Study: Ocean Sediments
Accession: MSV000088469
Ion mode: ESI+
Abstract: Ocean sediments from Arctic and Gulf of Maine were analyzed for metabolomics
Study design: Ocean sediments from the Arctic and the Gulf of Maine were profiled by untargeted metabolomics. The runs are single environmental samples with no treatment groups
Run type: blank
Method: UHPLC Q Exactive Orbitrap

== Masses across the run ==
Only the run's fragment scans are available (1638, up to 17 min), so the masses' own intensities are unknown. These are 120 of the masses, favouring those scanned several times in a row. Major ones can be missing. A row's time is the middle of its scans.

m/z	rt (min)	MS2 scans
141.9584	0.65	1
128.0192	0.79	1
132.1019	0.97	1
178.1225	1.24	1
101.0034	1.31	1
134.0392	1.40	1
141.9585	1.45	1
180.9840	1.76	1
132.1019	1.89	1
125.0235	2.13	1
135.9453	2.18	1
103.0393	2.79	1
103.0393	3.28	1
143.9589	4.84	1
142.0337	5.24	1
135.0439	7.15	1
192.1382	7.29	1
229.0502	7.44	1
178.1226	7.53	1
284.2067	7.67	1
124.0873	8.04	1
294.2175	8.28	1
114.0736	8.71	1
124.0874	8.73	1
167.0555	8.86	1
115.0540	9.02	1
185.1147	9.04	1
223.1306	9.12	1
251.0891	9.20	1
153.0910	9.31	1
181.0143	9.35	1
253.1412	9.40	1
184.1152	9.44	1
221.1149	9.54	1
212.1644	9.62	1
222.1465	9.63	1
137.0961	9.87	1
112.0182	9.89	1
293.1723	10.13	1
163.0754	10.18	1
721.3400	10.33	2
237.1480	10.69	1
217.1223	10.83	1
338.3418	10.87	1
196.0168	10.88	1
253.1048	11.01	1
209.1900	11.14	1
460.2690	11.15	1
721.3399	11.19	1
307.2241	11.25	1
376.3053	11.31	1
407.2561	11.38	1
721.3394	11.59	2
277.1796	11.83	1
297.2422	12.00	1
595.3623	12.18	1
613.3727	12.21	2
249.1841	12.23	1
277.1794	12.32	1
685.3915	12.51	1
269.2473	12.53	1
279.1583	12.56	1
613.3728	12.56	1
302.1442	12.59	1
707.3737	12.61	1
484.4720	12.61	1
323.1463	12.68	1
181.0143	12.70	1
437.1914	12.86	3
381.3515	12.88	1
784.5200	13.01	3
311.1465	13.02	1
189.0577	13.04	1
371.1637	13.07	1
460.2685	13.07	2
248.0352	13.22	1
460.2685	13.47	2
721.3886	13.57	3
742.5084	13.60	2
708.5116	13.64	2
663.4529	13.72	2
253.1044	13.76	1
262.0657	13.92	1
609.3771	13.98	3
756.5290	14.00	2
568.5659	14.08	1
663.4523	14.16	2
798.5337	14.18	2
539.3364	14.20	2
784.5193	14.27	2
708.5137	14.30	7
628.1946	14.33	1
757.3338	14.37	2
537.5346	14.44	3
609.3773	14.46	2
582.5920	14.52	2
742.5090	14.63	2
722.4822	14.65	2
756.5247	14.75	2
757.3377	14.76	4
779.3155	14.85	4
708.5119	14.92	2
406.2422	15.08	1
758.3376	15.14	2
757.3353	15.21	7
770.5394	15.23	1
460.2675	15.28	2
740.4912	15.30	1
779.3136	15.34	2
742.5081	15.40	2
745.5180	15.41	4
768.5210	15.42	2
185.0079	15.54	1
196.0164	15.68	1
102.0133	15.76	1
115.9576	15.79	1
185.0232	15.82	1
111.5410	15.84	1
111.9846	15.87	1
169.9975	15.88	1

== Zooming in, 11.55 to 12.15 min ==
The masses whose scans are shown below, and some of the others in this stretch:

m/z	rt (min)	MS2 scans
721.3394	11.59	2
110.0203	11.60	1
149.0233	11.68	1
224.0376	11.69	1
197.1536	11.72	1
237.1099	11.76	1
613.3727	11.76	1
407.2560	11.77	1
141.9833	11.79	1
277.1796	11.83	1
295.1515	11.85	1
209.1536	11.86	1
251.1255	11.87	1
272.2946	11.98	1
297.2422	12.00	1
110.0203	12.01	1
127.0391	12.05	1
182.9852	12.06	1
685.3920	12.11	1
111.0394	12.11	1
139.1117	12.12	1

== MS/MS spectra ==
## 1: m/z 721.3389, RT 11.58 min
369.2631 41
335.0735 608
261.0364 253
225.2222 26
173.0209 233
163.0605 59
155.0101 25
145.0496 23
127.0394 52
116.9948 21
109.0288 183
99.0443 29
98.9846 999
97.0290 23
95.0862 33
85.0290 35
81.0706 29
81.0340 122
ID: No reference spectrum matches. No formula scored well. Small ions: 163.0605 C6H11O5+, 127.0394 C6H7O3+, 109.0288 C6H5O2+, 81.0340 C5H5O+.

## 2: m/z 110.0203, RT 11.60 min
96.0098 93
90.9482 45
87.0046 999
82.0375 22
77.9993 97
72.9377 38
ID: Likely inorganic or metal-containing ion.

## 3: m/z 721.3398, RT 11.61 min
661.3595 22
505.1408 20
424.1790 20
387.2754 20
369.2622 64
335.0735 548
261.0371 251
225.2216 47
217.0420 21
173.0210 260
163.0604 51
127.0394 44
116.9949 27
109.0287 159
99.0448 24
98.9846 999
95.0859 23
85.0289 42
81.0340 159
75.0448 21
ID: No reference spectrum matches. Candidate ion formulas, none certain: C35H54NaO14+ 0.31. Small ions: 163.0604 C6H11O5+, 109.0287 C6H5O2+, 81.0340 C5H5O+.

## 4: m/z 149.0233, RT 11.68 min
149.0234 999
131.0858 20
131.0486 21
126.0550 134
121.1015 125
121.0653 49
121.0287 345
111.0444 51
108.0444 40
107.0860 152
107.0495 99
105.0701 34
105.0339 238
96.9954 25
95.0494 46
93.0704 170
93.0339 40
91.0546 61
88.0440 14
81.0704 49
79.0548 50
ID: The ion is C8H5O3+.

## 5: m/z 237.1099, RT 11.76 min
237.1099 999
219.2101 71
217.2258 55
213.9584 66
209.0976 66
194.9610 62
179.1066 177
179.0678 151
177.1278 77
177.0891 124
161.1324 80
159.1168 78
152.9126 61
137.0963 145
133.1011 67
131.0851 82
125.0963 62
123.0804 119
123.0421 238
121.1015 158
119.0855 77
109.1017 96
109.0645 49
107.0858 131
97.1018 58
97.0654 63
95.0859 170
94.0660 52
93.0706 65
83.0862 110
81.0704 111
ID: Ion formula probably C11H18NaO4+. This spectrum alone may not be enough to confirm it.
Annotated peaks:
237.1099 C11H18NaO4+ precursor
179.1066 C11H15O2+
179.0678 C8H12NaO3+ loss of C3H6O
177.0891 C9H14NaO2+ loss of C2H4O2
137.0963 C9H13O+
133.1011 C10H13+
131.0851 C10H11+
125.0963 C8H13O+
123.0804 C8H11O+
123.0421 C5H8NaO2+
121.1015 C9H13+
119.0855 C9H11+
109.1017 C8H13+
109.0645 C7H9O+
107.0858 C8H11+
97.1018 C7H13+
97.0654 C6H9O+
95.0859 C7H11+
93.0706 C7H9+
83.0862 C6H11+
81.0704 C6H9+

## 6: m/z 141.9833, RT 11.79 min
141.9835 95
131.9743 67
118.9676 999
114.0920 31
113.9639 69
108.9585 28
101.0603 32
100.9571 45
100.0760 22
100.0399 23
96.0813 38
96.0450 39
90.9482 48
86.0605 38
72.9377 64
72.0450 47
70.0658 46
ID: Probably not a sample metabolite as such: chromium adduct ion, CrC2H6N2O2+.

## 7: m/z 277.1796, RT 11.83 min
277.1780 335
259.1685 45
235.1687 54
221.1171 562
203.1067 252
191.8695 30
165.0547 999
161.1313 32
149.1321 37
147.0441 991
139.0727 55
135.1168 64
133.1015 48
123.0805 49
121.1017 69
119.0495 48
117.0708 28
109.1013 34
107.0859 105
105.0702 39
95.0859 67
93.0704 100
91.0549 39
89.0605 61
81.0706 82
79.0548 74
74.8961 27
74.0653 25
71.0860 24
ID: [M+H]+ of C17H24O3, probably 3,5-Di-tert-butyl-4-hydroxycinnamic acid, (E)-, CC(C)(C)c1cc(C=CC(=O)O)cc(C(C)(C)C)c1O.
Chance of each structure for C17H24O3 [M+H]+:
3,5-Di-tert-butyl-4-hydroxycinnamic acid, (E)-, CC(C)(C)c1cc(C=CC(=O)O)cc(C(C)(C)C)c1O 0.71
not listed 0.29
Annotated peaks:
277.1780 C17H25O3+ precursor
221.1171 C13H17O3+ (piece *c1cc(C=CC(=O)O)cc(C(C)(C)C)c1O)
203.1067 C13H15O2+ loss of C4H10O
165.0547 C9H9O3+
147.0441 C9H7O2+ coumaroyl acylium
135.1168 C10H15+
133.1015 C10H13+
123.0805 C8H11O+
121.1017 C9H13+
119.0495 C8H7O+
107.0859 C8H11+
95.0859 C7H11+
93.0704 C7H9+
81.0706 C6H9+
79.0548 C6H7+

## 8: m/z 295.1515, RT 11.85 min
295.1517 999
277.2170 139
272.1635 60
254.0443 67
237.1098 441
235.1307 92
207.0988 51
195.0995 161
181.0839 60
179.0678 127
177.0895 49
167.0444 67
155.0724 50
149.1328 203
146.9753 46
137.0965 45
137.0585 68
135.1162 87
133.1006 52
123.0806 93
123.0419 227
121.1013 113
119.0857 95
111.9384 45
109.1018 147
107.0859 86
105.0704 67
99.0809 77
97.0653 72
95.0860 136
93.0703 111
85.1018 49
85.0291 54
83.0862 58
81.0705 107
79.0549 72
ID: Ion formula probably C12H19N6O3+. This spectrum alone may not be enough to confirm it.
Chance of each structure for C12H18N6O3 [M+H]+:
Puromycin aminonucleoside, CN(C)c1ncnc2c1ncn2C1OC(CO)C(N)C1O 0.44
CN(C)c1ncnc2c1ncn2C1OC(CO)C(O)C1N 0.03
not listed 0.53
Annotated peaks:
295.1517 C12H19N6O3+ precursor
237.1098 C9H13N6O2+ loss of C3H6O
235.1307 C10H15N6O+ loss of C2H4O2
207.0988 C8H11N6O+ loss of C4H8O2
195.0995 C7H11N6O+
181.0839 C6H9N6O+
179.0678 C6H7N6O+
177.0895 C7H9N6+
167.0444 C5H5N5O2+•
137.0585 C6H7N3O+•
123.0806 C8H11O+
109.1018 C8H13+
107.0859 C8H11+
105.0704 C8H9+
99.0809 C6H11O+
97.0653 C6H9O+
95.0860 C7H11+
93.0703 C7H9+
85.1018 C6H13+
85.0291 C4H5O2+
83.0862 C6H11+
81.0705 C6H9+
79.0549 C6H7+

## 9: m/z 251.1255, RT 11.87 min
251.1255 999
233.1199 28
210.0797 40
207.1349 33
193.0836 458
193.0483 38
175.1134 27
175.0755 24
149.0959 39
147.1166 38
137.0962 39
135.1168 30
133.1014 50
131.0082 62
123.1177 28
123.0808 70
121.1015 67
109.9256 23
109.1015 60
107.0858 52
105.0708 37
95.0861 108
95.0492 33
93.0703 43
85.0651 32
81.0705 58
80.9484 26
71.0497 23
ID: C12H20NaO4+; most likely C12H20O4 as [M+Na]+. No structure assigned.
Annotated peaks:
251.1255 C12H20NaO4+ precursor
193.0836 C9H14NaO3+ loss of C3H6O
193.0483 C8H10NaO4+ loss of C4H10
149.0959 C10H13O+
147.1166 C11H15+
137.0962 C9H13O+
135.1168 C10H15+
133.1014 C10H13+
123.1177 C9H15+
123.0808 C8H11O+
121.1015 C9H13+
109.1015 C8H13+
107.0858 C8H11+
105.0708 C8H9+
95.0861 C7H11+
95.0492 C6H7O+
93.0703 C7H9+
85.0651 C5H9O+
81.0705 C6H9+
71.0497 C4H7O+

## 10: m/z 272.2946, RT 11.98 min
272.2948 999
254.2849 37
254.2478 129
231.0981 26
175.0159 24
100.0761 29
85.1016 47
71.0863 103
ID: C17H38NO+; most likely C17H37NO as [M+H]+. No structure assigned.

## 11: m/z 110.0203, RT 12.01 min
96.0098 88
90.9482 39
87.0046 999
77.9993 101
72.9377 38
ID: Likely inorganic or metal-containing ion.

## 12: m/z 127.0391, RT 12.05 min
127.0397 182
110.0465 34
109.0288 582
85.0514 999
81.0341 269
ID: The ion is C6H7O3+.

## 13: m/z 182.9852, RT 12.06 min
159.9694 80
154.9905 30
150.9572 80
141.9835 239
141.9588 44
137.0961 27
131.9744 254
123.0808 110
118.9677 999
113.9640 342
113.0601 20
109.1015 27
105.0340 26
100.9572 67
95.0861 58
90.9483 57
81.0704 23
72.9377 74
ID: Likely inorganic or metal-containing ion.

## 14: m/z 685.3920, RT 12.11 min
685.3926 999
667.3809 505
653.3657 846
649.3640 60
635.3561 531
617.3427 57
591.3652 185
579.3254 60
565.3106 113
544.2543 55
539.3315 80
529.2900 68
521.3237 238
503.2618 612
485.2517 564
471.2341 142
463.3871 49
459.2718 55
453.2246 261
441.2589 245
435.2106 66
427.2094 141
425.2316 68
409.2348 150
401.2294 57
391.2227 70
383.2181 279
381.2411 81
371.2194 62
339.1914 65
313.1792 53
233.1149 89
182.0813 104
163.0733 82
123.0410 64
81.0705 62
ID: C37H58NaO10+; most likely C37H58O10 as [M+Na]+. No structure assigned.
Annotated peaks:
685.3926 C37H58NaO10+ precursor
653.3657 C36H54NaO9+ loss of CH4O
591.3652 C35H52NaO6+ loss of C2H6O4
521.3237 C31H46NaO5+
503.2618 C26H40NaO8+
485.2517 C26H38NaO7+
459.2718 C25H40NaO6+
453.2246 C25H34NaO6+
427.2094 C23H32NaO6+
425.2316 C24H34NaO5+
409.2348 C24H34NaO4+
381.2411 C23H34NaO3+
371.2194 C21H32NaO4+
233.1149 C12H18NaO3+
163.0733 C8H12NaO2+
123.0410 C5H8NaO2+
81.0705 C6H9+

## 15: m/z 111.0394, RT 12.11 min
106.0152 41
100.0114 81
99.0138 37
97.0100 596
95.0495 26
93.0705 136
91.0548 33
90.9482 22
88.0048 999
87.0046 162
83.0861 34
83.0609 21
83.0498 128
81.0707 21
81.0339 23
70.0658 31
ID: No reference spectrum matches. No formula scored well.

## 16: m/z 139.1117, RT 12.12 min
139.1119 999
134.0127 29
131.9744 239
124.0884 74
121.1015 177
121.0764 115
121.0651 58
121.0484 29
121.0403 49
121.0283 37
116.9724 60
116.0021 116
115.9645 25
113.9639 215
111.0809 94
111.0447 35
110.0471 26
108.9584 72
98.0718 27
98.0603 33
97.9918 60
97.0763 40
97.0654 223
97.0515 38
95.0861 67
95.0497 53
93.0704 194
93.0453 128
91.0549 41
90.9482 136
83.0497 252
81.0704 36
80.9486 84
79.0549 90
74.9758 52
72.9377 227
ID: C9H15O+; most likely C9H14O as [M+H]+. No structure assigned.

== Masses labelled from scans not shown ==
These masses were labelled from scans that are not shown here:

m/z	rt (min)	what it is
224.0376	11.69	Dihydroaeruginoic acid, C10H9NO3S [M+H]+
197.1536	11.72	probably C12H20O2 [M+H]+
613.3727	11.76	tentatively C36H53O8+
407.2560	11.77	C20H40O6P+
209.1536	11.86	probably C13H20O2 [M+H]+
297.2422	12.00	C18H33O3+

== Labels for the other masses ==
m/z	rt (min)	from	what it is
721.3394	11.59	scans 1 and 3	unassigned
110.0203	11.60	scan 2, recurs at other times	probably an inorganic or metal-containing ion (perhaps background, or a peak's tail)
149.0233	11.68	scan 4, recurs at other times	probably C8H5O3+ (perhaps background, or a peak's tail)
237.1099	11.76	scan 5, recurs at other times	tentatively C11H18NaO4+ (perhaps background, or a peak's tail)
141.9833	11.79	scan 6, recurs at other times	probably a chromium adduct ion (perhaps background, or a peak's tail)
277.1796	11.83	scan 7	likely 3,5-Di-tert-butyl-4-hydroxycinnamic acid, (E)-, C17H24O3 [M+H]+, usually a lab contaminant
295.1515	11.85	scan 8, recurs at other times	tentatively C12H19N6O3+ (perhaps background, or a peak's tail)
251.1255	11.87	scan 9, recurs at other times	probably C12H20O4 [M+Na]+ (perhaps background, or a peak's tail)
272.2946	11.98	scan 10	probably C17H37NO [M+H]+
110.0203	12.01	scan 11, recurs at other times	probably an inorganic or metal-containing ion (perhaps background, or a peak's tail)
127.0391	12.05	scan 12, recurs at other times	probably C6H7O3+ (perhaps background, or a peak's tail)
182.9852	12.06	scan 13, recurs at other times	probably an inorganic or metal-containing ion (perhaps background, or a peak's tail)
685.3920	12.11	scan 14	probably C37H58O10 [M+Na]+
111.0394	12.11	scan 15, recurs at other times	unassigned (perhaps background, or a peak's tail)
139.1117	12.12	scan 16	probably C9H14O [M+H]+